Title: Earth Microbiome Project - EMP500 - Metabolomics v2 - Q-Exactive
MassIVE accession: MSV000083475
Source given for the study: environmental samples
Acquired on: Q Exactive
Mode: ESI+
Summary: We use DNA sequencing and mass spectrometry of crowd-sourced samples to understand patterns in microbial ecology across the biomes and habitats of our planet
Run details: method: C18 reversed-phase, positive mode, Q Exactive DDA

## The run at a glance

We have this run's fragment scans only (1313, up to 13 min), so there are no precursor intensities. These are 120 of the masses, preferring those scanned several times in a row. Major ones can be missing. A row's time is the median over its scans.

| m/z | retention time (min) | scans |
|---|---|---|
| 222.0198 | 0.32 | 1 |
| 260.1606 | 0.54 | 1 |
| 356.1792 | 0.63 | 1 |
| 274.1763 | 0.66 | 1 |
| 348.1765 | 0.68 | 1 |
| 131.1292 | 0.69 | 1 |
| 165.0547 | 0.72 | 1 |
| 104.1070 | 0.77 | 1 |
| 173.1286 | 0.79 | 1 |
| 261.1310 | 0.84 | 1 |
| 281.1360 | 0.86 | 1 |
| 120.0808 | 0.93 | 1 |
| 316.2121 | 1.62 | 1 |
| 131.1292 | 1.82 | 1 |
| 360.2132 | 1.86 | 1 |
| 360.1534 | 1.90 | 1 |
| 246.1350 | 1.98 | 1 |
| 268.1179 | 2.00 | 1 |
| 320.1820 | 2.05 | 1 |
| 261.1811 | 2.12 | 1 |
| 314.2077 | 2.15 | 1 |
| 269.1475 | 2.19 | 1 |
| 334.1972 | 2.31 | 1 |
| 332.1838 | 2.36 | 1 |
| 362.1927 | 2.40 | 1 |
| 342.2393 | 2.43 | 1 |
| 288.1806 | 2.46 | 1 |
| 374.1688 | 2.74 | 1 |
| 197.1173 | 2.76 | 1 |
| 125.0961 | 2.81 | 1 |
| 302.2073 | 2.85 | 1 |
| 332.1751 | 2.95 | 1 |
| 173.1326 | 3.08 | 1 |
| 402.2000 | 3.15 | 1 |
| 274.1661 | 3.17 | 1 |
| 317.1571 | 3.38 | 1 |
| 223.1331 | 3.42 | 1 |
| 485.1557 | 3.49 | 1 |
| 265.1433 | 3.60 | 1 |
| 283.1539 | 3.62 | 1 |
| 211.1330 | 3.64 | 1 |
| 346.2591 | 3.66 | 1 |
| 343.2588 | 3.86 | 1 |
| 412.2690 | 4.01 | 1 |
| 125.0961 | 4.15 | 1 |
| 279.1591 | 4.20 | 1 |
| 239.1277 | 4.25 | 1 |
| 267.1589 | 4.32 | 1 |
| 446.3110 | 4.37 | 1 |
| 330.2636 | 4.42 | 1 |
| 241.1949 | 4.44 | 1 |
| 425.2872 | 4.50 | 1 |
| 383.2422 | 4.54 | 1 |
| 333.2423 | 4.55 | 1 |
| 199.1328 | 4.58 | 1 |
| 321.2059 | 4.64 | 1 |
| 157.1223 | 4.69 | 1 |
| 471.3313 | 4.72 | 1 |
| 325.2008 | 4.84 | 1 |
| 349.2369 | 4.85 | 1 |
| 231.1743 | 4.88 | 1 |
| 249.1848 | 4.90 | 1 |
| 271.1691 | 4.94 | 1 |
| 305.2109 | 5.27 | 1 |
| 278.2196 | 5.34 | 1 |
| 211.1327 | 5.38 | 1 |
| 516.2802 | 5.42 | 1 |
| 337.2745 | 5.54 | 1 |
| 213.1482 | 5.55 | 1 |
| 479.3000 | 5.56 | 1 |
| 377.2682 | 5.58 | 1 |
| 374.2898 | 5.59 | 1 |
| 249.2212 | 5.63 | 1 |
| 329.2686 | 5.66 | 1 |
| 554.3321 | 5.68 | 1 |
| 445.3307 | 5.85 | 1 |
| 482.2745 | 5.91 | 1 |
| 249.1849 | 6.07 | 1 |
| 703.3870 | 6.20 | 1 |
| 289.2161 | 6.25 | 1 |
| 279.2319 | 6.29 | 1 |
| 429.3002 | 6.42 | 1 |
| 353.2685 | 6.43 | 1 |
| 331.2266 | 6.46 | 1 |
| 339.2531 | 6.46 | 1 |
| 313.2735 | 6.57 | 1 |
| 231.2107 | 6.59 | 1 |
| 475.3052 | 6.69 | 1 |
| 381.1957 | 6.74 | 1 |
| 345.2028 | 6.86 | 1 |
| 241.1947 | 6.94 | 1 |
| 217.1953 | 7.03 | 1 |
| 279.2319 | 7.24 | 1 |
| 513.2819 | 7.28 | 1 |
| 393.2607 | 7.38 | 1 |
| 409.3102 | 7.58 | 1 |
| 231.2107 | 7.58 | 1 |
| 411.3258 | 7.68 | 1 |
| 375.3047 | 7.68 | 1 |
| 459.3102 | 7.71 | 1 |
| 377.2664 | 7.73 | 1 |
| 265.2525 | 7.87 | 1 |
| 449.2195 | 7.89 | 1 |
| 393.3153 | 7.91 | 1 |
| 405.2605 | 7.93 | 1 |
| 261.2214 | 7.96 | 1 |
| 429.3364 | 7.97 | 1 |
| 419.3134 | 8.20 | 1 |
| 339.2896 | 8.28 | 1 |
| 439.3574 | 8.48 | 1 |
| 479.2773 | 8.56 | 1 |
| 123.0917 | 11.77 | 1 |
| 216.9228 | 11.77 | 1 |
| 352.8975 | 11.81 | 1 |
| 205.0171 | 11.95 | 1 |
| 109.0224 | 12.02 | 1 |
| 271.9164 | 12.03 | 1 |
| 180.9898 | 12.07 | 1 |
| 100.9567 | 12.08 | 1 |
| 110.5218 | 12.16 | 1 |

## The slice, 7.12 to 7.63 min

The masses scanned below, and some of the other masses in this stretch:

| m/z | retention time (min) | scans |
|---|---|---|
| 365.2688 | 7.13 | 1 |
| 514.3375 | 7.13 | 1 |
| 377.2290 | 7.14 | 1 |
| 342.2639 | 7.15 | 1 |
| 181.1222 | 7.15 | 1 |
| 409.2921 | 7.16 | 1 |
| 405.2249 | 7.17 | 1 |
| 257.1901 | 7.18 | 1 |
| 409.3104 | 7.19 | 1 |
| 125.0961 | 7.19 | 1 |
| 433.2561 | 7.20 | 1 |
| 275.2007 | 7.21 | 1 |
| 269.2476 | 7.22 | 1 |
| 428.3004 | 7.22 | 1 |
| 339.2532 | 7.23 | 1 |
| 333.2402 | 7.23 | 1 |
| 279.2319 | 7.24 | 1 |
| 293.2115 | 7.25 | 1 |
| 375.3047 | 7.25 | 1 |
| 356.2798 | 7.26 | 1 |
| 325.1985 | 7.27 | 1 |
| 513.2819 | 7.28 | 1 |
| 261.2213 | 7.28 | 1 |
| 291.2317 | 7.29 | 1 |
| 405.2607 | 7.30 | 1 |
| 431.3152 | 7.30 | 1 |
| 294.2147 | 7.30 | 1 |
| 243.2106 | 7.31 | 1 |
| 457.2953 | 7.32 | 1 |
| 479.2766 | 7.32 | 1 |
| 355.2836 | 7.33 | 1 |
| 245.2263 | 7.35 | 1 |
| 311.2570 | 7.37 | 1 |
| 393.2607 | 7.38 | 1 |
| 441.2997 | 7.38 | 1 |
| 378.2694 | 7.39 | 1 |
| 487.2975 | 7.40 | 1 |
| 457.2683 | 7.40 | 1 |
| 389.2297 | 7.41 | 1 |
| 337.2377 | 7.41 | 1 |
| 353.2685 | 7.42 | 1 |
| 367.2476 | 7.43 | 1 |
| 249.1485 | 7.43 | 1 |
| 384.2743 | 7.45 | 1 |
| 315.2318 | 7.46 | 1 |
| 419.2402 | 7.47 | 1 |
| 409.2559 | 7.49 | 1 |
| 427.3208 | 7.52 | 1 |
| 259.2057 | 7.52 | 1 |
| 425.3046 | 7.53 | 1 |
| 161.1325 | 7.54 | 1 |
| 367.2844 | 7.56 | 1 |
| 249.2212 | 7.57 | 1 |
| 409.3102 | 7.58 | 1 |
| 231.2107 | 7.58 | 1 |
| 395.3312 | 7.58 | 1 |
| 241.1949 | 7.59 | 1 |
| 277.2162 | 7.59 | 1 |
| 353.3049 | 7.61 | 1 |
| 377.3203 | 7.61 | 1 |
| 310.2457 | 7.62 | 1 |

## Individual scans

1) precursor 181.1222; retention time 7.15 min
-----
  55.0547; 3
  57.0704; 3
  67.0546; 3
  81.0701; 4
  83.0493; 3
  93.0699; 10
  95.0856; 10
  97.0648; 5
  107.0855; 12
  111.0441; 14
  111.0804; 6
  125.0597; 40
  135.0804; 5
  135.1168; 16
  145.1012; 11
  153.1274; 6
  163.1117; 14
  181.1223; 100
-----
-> Ion C11H17O2+, likely [M+H]+ of C11H16O2; structure open. (p = 0.84)

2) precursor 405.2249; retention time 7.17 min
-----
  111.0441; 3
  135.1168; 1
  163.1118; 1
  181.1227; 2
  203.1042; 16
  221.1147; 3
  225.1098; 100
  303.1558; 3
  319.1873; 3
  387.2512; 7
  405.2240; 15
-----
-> Ion C21H34NaO6+, likely [M+Na]+ of C21H34O6; structure open. (p = 0.98)

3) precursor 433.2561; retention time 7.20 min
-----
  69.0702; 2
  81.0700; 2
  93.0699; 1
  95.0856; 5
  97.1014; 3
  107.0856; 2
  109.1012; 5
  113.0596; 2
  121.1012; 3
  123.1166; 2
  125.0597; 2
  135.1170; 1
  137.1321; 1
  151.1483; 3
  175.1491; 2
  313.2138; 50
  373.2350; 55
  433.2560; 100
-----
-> Ion C23H38NaO6+, likely [M+Na]+ of C23H38O6; structure open. (p = 0.99)

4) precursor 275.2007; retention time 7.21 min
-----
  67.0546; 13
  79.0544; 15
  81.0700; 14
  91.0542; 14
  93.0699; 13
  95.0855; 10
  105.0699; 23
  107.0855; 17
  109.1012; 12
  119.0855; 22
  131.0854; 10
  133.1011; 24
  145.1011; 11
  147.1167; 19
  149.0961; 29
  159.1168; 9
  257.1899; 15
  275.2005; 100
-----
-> The ion is C18H27O2+. (p = 1.00) Likely class: Fatty Acyls.

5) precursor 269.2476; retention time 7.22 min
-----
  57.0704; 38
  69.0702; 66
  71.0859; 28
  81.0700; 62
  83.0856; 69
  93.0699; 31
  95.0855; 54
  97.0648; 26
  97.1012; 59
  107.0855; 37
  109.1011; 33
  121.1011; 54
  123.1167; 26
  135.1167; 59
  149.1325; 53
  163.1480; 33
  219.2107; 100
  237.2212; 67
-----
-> The ion is C17H33O2+. (p = 1.00) Likely class: Fatty Acyls.

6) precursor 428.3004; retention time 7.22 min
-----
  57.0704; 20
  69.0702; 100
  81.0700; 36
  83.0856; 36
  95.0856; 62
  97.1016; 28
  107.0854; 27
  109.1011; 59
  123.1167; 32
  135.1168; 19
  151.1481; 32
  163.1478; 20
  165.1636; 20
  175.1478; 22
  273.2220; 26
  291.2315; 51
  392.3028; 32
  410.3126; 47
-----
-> Appears at about the same time as scan 3, and the two masses fit one molecule, C23H38O6, as [M+Na]+ there and [M+NH4]+ here. That would make the ion C23H42NO6+.
Possible structures for C23H38O6 [M+NH4]+ (probability): COC(=O)C=C1CCC(OC(C)=O)C(C)(CCCC(C)C(O)CC=C(C)C)OC1 0.21; not listed 0.79

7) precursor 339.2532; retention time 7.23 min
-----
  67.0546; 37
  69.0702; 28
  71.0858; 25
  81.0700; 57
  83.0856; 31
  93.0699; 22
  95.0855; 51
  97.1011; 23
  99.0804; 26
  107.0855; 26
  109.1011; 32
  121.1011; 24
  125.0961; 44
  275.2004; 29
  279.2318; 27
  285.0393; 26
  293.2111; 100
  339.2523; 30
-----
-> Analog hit: FA 18:2;O | [M+H]+ | delta +42.0106 | +C2H2O. Ion C20H35O4+, neutral C20H34O4. The formula is firmer than the structure.

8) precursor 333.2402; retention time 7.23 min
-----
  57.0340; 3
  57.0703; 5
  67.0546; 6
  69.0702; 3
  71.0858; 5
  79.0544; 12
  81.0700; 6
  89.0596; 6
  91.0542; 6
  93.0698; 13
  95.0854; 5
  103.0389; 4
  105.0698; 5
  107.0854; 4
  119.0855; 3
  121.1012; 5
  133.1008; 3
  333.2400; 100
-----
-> The ion is C19H34NaO3+. This ion alone may not settle the call. (p = 0.95)

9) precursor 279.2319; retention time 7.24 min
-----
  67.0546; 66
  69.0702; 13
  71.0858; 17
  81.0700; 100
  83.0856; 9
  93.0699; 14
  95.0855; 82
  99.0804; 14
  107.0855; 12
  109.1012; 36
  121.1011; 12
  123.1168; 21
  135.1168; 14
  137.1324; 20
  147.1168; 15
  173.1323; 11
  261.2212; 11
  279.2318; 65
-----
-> The ion is C18H31O2+. (p = 1.00) Likely class: Fatty Acyls.

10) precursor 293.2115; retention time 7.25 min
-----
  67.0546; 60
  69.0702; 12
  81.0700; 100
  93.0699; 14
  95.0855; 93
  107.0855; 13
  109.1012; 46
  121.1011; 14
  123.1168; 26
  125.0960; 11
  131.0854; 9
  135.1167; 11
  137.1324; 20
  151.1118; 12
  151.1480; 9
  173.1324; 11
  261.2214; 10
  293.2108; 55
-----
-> The ion is C18H29O3+. (p = 1.00) Likely class: Fatty Acyls.

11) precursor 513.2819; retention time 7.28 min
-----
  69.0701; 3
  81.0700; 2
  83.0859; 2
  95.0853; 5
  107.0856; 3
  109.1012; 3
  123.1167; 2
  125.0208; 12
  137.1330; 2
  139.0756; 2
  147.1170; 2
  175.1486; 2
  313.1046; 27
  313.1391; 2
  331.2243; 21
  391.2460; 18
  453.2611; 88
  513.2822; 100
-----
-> Ion C28H42NaO7+, likely [M+Na]+ of C28H42O7; structure open. (p = 0.96)

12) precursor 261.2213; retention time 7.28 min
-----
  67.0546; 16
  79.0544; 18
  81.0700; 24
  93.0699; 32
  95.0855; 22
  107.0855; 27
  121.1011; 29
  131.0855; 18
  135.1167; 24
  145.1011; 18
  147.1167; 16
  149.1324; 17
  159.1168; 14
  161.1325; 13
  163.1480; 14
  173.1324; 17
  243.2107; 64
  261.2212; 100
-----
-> The ion is C18H29O+. (p = 1.00) Likely class: Fatty Acyls.

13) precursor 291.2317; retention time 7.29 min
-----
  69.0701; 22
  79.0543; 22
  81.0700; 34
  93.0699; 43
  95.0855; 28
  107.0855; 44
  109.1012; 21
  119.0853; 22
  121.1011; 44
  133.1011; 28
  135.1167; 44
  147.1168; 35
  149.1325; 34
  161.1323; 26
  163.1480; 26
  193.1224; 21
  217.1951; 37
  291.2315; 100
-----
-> Level 3: related to FA 18:4 ethyl ester, with -CH2 (-14.0157 Da). Likely C19H30O2, observed as [M+H]+. Probably one CH2 fewer (demethylated form or lower homolog); the site is not known. Treat the relationship as a lead only.

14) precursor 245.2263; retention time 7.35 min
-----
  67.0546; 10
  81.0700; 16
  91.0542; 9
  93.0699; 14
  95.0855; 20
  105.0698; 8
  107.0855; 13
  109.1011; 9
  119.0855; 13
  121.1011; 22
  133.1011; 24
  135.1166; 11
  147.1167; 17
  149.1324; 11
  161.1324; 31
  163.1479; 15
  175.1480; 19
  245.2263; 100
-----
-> The ion is C18H29+. (p = 1.00)

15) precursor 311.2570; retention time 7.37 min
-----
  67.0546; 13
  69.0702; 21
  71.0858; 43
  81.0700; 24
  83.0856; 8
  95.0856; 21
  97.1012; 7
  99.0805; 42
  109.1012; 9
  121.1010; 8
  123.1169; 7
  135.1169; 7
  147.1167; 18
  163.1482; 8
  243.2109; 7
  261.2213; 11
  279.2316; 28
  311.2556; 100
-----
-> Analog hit: FA 18:2;O | [M+H]+ | delta +14.0157 | +CH2. Likely C19H34O3, observed as [M+H]+. Suggests one more CH2 (methylated form or homolog).

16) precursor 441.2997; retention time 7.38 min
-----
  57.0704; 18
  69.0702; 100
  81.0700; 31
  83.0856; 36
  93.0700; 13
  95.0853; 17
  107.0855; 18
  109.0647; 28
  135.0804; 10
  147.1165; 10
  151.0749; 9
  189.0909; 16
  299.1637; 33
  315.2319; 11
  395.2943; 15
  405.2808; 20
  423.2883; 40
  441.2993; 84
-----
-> The ion is C28H41O4+. (p = 0.99)

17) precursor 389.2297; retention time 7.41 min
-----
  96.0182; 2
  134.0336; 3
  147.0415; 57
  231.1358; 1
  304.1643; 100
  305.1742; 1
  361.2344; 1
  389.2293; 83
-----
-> The ion is C21H34NaO5+. This ion alone may not settle the call. (p = 0.96)

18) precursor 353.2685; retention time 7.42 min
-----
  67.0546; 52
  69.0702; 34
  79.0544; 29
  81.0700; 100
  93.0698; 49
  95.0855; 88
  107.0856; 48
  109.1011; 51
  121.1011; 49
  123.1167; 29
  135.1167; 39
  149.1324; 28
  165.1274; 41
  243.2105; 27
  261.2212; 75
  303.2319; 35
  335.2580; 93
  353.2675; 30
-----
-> Ion C21H37O4+, likely [M+H]+ of C21H36O4; structure open. (p = 0.93) Likely class: Fatty Acyls.

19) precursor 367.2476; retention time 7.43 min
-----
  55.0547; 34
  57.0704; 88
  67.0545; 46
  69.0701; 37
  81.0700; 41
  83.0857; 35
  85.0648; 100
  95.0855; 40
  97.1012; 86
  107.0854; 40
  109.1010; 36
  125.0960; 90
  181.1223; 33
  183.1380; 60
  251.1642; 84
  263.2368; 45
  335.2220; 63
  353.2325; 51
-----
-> The ion is C21H35O5+. (p = 0.98)

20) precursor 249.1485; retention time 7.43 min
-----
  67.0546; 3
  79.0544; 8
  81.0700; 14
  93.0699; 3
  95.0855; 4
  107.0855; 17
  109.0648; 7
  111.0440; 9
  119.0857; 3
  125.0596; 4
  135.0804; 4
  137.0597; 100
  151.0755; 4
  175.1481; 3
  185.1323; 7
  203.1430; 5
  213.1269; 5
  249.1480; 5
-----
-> Ion C15H21O3+, likely [M+H]+ of C15H20O3; structure open. (p = 0.79)

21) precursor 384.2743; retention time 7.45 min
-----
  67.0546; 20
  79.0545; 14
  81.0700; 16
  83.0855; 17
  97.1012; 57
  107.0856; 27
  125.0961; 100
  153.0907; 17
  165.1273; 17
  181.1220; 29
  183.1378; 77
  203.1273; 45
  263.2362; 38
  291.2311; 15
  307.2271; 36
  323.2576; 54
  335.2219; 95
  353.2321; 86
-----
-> Tentative composition C21H38NO5+. (p = 0.78)

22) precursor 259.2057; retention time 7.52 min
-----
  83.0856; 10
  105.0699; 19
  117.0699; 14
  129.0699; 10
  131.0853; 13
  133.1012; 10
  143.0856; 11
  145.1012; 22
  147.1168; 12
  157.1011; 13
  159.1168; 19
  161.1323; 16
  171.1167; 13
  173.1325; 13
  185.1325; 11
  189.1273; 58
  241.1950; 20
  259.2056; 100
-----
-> The ion is C18H27O+. (p = 1.00) Likely class: Fatty Acyls.

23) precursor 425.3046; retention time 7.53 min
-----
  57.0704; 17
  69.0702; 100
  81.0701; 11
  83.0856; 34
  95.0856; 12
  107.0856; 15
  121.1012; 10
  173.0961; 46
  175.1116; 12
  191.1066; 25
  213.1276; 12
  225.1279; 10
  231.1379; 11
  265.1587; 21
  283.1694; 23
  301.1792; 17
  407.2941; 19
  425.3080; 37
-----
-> The ion is C28H41O3+. (p = 1.00)

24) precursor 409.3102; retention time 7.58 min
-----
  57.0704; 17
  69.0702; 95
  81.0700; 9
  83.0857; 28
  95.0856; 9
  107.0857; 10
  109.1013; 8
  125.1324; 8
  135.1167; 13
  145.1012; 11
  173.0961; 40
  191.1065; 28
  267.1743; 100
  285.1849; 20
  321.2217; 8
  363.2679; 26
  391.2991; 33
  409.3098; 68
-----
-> Tentative composition C28H41O2+. (p = 0.81)

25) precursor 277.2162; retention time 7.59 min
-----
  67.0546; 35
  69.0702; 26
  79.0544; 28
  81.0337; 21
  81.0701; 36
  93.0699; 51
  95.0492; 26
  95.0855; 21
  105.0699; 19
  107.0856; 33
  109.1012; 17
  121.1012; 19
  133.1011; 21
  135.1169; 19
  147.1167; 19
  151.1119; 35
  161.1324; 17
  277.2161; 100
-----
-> The ion is C18H29O2+. (p = 1.00)

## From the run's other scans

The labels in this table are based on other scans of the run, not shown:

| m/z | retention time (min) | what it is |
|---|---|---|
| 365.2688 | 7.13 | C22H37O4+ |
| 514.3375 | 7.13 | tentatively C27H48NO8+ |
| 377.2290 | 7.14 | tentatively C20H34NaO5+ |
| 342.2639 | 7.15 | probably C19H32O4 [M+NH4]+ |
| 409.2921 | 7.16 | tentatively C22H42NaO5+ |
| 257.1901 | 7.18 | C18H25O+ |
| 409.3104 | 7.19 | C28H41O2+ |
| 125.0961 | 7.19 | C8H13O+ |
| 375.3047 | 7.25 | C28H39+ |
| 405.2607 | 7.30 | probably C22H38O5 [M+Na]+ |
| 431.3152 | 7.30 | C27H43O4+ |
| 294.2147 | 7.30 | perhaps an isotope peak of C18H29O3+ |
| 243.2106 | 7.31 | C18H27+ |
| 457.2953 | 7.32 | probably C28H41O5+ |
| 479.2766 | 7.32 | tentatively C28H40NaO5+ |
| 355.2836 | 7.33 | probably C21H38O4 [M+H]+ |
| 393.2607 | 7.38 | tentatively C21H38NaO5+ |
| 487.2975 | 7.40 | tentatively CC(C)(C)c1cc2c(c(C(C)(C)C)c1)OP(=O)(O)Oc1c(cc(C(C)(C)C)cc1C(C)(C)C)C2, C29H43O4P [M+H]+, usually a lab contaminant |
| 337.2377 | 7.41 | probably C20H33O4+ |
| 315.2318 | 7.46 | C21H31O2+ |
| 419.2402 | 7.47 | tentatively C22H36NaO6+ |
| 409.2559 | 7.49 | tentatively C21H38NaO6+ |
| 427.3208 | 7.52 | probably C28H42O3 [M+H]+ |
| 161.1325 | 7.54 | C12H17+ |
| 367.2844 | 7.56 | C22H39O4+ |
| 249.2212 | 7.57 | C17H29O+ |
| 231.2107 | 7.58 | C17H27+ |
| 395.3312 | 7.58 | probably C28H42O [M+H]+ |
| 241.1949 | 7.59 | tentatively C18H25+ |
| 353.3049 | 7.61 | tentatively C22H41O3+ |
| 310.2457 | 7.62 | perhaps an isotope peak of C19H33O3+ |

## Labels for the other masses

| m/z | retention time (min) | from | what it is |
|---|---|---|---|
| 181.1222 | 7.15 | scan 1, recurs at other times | probably C11H16O2 [M+H]+ (perhaps background, or a peak's tail) |
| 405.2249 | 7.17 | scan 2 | probably C21H34O6 [M+Na]+ |
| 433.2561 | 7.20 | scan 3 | probably C23H38O6 [M+Na]+ |
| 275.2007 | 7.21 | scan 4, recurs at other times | C18H27O2+ (perhaps background, or a peak's tail) |
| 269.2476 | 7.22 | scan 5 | C17H33O2+ |
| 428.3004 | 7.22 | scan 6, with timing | probably [M+NH4]+ of the molecule that gives 433.2561 (C23H38O6) |
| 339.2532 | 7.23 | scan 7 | probably C20H34O4 [M+H]+ |
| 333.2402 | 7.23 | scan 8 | probably C19H34NaO3+ |
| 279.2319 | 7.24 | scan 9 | C18H31O2+ |
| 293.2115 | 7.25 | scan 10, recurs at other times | C18H29O3+ (perhaps background, or a peak's tail) |
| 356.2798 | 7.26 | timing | probably [M+NH4]+ of the molecule that gives 339.2532 (C20H34O4) |
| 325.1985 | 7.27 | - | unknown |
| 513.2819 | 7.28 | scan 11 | probably C28H42O7 [M+Na]+ |
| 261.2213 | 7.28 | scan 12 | C18H29O+ |
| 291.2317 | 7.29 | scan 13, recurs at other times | probably C19H30O2 [M+H]+ (perhaps background, or a peak's tail) |
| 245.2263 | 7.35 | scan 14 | C18H29+ |
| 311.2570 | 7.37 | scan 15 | probably C19H34O3 [M+H]+ |
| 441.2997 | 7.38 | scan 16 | C28H41O4+ |
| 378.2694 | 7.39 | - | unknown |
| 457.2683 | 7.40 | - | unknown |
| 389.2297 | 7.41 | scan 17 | probably C21H34NaO5+ |
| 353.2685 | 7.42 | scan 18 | probably C21H36O4 [M+H]+ |
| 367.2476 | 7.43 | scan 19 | C21H35O5+ |
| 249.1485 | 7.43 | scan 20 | probably C15H20O3 [M+H]+ |
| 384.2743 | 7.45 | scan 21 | tentatively C21H38NO5+ |
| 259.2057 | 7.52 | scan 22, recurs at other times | C18H27O+ (perhaps background, or a peak's tail) |
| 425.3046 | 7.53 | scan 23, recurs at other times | C28H41O3+ (perhaps background, or a peak's tail) |
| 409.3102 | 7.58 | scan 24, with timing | probably [M+H-H2O]+ of the molecule that gives 427.3208 (C28H42O3) |
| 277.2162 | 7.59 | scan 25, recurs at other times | C18H29O2+ (perhaps background, or a peak's tail) |
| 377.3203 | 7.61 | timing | probably [M+H-H2O]+ of the molecule that gives 395.3312 (C28H42O) |

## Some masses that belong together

- At 7.20 min, 2 masses probably come from one molecule, C23H38O6: 433.2561 [M+Na]+ and 428.3004 [M+NH4]+.
- At 7.23 min, 2 masses probably come from one molecule, C20H34O4: 339.2532 [M+H]+ and 356.2798 [M+NH4]+.
- At 7.52 min, 2 masses probably come from one molecule, C28H42O3: 427.3208 [M+H]+ and 409.3102 [M+H-H2O]+.
- At 7.58 min, 2 masses probably come from one molecule, C28H42O: 395.3312 [M+H]+ and 377.3203 [M+H-H2O]+.